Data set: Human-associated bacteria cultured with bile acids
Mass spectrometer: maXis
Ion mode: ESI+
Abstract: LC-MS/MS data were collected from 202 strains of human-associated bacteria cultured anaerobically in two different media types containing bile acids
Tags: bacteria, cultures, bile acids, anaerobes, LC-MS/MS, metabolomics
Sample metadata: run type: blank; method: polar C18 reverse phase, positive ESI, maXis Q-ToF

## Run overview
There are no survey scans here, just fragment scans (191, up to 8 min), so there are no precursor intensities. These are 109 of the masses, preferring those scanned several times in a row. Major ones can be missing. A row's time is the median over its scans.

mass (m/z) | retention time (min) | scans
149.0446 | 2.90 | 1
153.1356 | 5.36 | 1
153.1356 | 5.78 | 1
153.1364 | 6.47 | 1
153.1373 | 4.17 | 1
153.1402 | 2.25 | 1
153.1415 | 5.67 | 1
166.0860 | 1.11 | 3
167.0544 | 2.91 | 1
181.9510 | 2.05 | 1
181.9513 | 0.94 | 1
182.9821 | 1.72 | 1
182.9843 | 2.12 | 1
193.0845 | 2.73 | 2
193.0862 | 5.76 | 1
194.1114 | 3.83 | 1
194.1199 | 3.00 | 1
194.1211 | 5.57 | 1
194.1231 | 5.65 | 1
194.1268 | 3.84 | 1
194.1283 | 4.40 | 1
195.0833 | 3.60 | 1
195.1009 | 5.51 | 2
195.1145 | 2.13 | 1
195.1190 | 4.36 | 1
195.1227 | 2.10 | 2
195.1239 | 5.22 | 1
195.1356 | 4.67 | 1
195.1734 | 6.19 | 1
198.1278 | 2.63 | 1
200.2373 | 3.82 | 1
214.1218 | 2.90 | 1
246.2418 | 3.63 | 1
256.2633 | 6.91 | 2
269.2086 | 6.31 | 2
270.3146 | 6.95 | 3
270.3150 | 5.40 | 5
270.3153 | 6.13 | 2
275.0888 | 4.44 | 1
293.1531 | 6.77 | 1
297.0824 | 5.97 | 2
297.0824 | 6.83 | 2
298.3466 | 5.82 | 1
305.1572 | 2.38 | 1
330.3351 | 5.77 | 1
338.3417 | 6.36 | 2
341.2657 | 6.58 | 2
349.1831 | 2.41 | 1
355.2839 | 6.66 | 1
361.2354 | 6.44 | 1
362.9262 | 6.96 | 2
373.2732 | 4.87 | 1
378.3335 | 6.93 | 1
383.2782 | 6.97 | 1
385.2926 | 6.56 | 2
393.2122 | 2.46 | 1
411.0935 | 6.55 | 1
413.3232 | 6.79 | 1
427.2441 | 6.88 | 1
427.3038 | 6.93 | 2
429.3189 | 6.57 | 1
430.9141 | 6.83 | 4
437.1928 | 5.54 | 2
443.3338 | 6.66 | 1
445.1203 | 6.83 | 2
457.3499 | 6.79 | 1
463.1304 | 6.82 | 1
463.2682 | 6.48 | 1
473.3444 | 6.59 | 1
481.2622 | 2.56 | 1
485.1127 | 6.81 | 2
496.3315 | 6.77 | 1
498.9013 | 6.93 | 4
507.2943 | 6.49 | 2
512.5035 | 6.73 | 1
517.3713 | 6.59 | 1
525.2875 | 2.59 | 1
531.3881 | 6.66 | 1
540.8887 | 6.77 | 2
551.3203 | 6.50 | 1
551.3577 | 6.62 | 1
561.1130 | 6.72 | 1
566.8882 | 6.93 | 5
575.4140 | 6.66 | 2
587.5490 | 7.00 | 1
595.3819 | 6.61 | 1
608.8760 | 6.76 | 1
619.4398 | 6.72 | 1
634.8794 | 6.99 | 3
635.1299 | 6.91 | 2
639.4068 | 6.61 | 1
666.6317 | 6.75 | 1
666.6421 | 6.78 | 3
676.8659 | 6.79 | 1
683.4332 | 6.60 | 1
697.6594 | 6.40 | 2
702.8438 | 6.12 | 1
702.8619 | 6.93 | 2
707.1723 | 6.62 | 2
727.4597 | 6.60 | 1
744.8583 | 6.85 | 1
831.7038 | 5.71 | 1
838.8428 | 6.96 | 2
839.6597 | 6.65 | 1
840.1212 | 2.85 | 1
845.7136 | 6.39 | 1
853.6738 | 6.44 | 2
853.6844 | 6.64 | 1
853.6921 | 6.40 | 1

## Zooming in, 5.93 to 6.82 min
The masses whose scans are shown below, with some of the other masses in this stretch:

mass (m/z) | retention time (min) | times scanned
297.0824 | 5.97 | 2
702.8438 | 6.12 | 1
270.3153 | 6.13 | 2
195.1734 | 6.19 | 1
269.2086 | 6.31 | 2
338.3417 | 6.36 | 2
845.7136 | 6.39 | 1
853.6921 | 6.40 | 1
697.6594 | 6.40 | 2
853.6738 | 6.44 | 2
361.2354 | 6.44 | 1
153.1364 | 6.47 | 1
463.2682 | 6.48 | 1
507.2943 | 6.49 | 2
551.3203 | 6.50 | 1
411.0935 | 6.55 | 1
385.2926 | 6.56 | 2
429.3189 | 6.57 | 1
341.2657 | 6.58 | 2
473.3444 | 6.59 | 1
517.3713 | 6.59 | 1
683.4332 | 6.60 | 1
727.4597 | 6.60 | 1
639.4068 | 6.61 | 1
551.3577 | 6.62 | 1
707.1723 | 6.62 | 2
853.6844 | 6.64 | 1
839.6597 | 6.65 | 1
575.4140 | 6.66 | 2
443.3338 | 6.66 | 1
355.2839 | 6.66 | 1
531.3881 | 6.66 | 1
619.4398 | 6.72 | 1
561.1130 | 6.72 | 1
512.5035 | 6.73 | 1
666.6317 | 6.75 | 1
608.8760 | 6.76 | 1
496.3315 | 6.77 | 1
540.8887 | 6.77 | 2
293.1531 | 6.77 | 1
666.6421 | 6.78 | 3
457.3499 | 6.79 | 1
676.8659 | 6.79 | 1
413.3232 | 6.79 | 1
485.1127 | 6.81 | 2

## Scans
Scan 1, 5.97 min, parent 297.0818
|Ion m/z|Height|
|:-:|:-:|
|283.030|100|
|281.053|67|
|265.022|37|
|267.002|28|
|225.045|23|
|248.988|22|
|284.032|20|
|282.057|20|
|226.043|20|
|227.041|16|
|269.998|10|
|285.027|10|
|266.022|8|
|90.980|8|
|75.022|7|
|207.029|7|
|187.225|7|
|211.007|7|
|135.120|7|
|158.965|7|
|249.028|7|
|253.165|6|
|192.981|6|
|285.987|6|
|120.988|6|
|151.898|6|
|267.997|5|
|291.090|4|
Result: Reads as siloxane background ion. This scan alone may not settle the call. Estimated probability 0.93.

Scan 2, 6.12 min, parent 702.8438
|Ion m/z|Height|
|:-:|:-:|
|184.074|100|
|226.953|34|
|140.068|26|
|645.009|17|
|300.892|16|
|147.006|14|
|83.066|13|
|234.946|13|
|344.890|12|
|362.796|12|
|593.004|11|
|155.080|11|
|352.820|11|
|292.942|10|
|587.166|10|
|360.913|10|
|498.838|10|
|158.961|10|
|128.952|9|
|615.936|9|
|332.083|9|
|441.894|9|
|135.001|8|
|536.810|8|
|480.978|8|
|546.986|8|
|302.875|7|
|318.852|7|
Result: Formula candidates: C14H15BrCl2KN2O19+ 0.57. The first would be C14H15BrCl2N2O19 as [M+K]+. Under C14H15BrCl2KN2O19+: assigned ions: 480.978 C13H15Cl2O15+, 226.953 C7H6Cl2KN2+, 147.006 C3H8KO4+.

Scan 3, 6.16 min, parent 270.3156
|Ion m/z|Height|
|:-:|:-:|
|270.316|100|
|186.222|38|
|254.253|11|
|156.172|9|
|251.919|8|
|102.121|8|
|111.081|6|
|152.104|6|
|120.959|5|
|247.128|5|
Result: Composition C18H40N+; not identified further.

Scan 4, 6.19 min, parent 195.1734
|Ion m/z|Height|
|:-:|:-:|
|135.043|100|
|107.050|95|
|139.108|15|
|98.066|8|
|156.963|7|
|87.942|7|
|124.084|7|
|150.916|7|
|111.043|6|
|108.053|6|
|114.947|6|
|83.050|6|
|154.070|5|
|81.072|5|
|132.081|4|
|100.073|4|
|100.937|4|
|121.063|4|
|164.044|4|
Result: Ion formula probably C13H23O+. This scan alone may not settle the call. Some main peaks are unassigned, so the spectrum may be mixed.

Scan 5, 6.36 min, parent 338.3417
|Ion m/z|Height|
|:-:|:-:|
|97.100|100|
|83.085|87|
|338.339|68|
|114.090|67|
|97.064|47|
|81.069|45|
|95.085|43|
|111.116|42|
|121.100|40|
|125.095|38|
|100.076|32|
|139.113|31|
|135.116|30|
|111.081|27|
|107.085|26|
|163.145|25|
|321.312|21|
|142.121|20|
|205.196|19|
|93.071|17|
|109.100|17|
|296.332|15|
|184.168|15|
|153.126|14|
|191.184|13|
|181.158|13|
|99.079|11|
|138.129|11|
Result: Losses from the precursor: C2H2O to 296.332. Fragments with one fitting formula: 135.116 C10H15+, 111.116 C8H15+, 111.081 C7H11O+, 109.100 C8H13+, 107.085 C8H11+, 95.085 C7H11+, 93.071 C7H9+, 83.085 C6H11+, 81.069 C6H9+.

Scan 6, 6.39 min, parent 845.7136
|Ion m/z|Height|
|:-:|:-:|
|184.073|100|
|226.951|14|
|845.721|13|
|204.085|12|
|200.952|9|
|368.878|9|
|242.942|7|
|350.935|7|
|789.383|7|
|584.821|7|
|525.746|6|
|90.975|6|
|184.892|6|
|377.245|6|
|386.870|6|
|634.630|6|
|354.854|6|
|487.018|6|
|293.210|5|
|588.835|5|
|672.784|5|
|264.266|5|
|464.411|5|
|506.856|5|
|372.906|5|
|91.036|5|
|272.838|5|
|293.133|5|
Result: Ion formula probably C48H98N2O7P+. This scan alone may not settle the call. Estimated probability 0.74.
Fragment ions:
- 634.630 C45H80N+
- 464.411 C29H54NO3+
- 293.210 C18H29O3+
- 184.073 C5H15NO4P+

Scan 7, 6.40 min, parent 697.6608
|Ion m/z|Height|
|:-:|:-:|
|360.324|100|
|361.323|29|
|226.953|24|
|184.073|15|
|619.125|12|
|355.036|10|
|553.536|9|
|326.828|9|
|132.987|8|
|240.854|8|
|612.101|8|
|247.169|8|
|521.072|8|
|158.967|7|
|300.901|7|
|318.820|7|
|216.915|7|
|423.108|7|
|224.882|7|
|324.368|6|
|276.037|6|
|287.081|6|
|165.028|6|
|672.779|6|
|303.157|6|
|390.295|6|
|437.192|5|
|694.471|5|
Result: Composition C44H86N2NaO2+; not identified further. This scan alone may not settle the call. Estimated probability 0.93.
Fragment ions:
- 361.323 C23H41N2O+
- 360.324 C22H43NNaO+
- 247.169 C16H23O2+

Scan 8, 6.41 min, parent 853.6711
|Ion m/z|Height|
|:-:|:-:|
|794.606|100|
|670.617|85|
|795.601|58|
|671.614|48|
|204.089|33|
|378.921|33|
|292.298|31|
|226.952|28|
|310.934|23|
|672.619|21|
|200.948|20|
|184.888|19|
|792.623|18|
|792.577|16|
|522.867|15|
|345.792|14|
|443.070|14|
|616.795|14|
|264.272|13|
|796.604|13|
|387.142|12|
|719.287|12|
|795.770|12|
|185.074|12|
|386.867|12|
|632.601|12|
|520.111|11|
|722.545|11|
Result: Tentatively the lipid SM 42:1;O3 (C47H95N2O7P, [M+Na]+). This scan alone may not settle the call. Estimated probability 0.67.
Fragment ions:
- 795.601 C43H85N2NaO7P+ (loss of C4H10)
- 794.606 C44H86NNaO7P+ (loss of C3H9N)
- 792.623 C45H88NNaO6P+ (loss of C2H7NO)
- 722.545 C40H78NNaO6P+

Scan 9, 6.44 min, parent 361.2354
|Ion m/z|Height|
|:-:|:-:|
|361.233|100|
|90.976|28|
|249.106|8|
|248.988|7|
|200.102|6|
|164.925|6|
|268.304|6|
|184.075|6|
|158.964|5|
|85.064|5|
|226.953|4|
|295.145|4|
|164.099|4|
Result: Ion formula probably C20H34NaO4+. This scan alone may not settle the call.

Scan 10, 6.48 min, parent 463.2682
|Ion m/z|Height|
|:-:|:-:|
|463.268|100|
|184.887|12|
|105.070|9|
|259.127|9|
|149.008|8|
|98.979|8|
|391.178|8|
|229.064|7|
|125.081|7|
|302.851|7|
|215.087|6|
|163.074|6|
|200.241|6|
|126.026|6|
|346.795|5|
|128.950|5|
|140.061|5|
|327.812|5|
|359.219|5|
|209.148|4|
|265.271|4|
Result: Ion formula probably C24H40NaO7+. This scan alone may not settle the call.

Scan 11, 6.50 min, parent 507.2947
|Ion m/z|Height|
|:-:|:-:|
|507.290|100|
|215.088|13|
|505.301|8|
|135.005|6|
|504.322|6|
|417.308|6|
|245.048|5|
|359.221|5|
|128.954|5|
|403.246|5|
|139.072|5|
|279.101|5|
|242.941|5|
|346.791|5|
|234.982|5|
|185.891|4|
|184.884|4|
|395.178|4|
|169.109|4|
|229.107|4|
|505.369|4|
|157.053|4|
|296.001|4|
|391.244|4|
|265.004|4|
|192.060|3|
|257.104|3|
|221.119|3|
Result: Ion formula probably C26H44NaO8+. This scan alone may not settle the call.

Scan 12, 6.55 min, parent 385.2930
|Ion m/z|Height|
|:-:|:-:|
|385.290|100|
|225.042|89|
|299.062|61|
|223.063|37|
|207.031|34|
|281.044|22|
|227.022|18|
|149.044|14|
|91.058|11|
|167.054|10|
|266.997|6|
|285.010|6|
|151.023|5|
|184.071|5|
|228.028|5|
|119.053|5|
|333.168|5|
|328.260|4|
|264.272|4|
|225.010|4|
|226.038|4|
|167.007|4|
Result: Reads as siloxane background ion. Estimated probability 0.95.

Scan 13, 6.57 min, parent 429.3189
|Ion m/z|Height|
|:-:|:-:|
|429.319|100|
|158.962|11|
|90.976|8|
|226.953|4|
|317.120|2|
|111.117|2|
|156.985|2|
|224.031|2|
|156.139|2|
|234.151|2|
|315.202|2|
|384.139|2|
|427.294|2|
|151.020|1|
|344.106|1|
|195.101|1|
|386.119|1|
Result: Fragments with one fitting formula: 156.139 C9H18NO+, 111.117 C8H15+.

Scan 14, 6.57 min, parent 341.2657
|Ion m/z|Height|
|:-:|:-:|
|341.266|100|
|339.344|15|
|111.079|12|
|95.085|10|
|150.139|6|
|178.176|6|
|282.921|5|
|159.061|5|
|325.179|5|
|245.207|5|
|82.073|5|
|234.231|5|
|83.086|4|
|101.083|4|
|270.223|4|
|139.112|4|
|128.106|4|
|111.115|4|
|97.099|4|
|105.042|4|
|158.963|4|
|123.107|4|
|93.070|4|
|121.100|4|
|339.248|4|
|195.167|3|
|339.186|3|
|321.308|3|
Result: Fragments with one fitting formula: 139.112 C9H15O+, 121.100 C9H13+, 95.085 C7H11+, 93.070 C7H9+, 83.086 C6H11+.

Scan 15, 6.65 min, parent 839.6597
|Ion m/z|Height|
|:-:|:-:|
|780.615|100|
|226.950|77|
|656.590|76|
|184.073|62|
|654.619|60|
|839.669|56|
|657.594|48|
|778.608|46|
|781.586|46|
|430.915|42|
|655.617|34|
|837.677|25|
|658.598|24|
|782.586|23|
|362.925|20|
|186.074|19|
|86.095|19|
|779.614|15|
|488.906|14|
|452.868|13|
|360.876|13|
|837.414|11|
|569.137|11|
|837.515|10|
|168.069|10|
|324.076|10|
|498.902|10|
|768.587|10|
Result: Tentatively the lipid PC O-40:5 (C48H88NO7P, [M+NH4]+). This scan alone may not settle the call. Estimated probability 0.67.
Fragment ions:
- 839.669 C48H92N2O7P+ (precursor)
- 781.586 C44H82N2O7P+ (loss of C4H10)
- 780.615 C45H85N2O6P+•
- 778.608 C46H85NO6P+ (loss of C2H7NO)
- 768.587 C44H83NO7P+ (loss of C4H9N)
- 654.619 C44H80NO2+
- 184.073 C5H15NO4P+

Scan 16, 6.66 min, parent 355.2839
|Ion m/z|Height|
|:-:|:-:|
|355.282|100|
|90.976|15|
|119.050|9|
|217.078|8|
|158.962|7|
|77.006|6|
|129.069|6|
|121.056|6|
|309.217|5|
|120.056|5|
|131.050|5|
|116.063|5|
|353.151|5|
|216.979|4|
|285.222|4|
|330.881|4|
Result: Ion formula probably C21H39O4+. This scan alone may not settle the call.

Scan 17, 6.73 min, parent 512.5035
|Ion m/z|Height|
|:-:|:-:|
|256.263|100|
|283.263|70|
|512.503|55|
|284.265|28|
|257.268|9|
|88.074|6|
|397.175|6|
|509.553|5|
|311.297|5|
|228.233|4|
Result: Composition C32H66NO3+; not identified further. This scan alone may not settle the call. Estimated probability 0.95.
Fragment ions:
- 512.503 C32H66NO3+ (precursor)
- 283.263 C18H35O2+
- 256.263 C16H34NO+
- 228.233 C14H30NO+

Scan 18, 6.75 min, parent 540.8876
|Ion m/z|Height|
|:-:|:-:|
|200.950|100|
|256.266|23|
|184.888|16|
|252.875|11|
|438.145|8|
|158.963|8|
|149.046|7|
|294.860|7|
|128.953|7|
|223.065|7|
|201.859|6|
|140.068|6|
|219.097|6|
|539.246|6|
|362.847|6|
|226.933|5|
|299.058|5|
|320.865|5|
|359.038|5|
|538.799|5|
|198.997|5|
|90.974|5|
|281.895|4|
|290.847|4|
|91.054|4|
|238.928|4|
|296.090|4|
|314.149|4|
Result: Reads as inorganic or metal-containing ion. This scan alone may not settle the call. Estimated probability 0.76.

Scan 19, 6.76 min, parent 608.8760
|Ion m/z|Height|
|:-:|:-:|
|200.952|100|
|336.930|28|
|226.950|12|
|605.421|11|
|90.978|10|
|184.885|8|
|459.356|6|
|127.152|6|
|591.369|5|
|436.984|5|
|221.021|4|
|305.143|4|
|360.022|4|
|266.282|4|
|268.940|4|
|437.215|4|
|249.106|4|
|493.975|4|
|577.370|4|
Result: Reads as inorganic or metal-containing ion. Estimated probability 0.80.

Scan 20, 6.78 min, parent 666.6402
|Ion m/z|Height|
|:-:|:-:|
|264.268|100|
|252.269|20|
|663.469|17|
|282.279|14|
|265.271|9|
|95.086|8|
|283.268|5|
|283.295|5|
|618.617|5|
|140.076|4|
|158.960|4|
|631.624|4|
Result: Probably Cer 42:1;O3, C42H83NO4, as [M+H]+. Estimated probability 0.75.
Fragment ions:
- 618.617 C41H80NO2+ (loss of CH4O2)
- 282.279 C18H36NO+
- 264.268 C18H34N+
- 252.269 C17H34N+
- 95.086 C7H11+

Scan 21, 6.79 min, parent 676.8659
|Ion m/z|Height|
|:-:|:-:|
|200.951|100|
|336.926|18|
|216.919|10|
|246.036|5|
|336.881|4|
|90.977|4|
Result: Reads as inorganic or metal-containing ion. This scan alone may not settle the call. Estimated probability 0.78.

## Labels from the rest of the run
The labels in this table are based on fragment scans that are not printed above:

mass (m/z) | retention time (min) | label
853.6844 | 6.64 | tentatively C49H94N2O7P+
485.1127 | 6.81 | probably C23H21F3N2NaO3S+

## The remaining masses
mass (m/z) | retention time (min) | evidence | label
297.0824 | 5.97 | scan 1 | probably a siloxane background ion
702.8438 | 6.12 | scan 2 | not assigned
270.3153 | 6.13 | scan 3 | probably C18H40N+
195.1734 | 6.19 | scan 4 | tentatively C13H23O+ (the spectrum may be mixed)
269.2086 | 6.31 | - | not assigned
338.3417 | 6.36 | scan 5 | not assigned
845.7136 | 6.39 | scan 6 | tentatively C48H98N2O7P+
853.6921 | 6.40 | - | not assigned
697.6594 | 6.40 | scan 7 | probably C44H86N2NaO2+
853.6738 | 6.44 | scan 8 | tentatively SM 42:1;O3, C47H95N2O7P [M+Na]+
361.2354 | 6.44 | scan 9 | tentatively C20H34NaO4+
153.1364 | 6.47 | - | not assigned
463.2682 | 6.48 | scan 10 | tentatively C24H40NaO7+
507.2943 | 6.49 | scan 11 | tentatively C26H44NaO8+
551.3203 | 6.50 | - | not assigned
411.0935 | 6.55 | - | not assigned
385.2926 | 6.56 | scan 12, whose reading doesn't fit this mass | probably an ethoxylated polymer, one of a series with steps of C2H4O
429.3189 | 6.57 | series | probably an ethoxylated polymer, one of a series with steps of C2H4O
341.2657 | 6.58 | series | probably an ethoxylated polymer, one of a series with steps of C2H4O
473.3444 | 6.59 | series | probably an ethoxylated polymer, one of a series with steps of C2H4O
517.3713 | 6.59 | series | probably an ethoxylated polymer, one of a series with steps of C2H4O
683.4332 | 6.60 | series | probably an ethoxylated polymer, one of a series with steps of C2H4O
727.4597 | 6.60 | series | probably an ethoxylated polymer, one of a series with steps of C2H4O
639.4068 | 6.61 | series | probably an ethoxylated polymer, one of a series with steps of C2H4O
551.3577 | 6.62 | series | probably an ethoxylated polymer, one of a series with steps of C2H4O
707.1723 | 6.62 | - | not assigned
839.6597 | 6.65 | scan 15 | tentatively PC O-40:5, C48H88NO7P [M+NH4]+
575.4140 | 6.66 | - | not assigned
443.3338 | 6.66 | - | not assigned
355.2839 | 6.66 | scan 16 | tentatively C21H39O4+
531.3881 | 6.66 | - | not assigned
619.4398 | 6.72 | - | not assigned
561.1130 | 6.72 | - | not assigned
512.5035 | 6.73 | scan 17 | probably C32H66NO3+
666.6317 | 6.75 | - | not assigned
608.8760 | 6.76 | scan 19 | probably an inorganic or metal-containing ion
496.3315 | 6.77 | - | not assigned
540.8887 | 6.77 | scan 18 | probably an inorganic or metal-containing ion
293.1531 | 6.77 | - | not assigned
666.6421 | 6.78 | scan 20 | likely Cer 42:1;O3, C42H83NO4 [M+H]+
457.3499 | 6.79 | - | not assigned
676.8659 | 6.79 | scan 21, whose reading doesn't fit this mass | not assigned
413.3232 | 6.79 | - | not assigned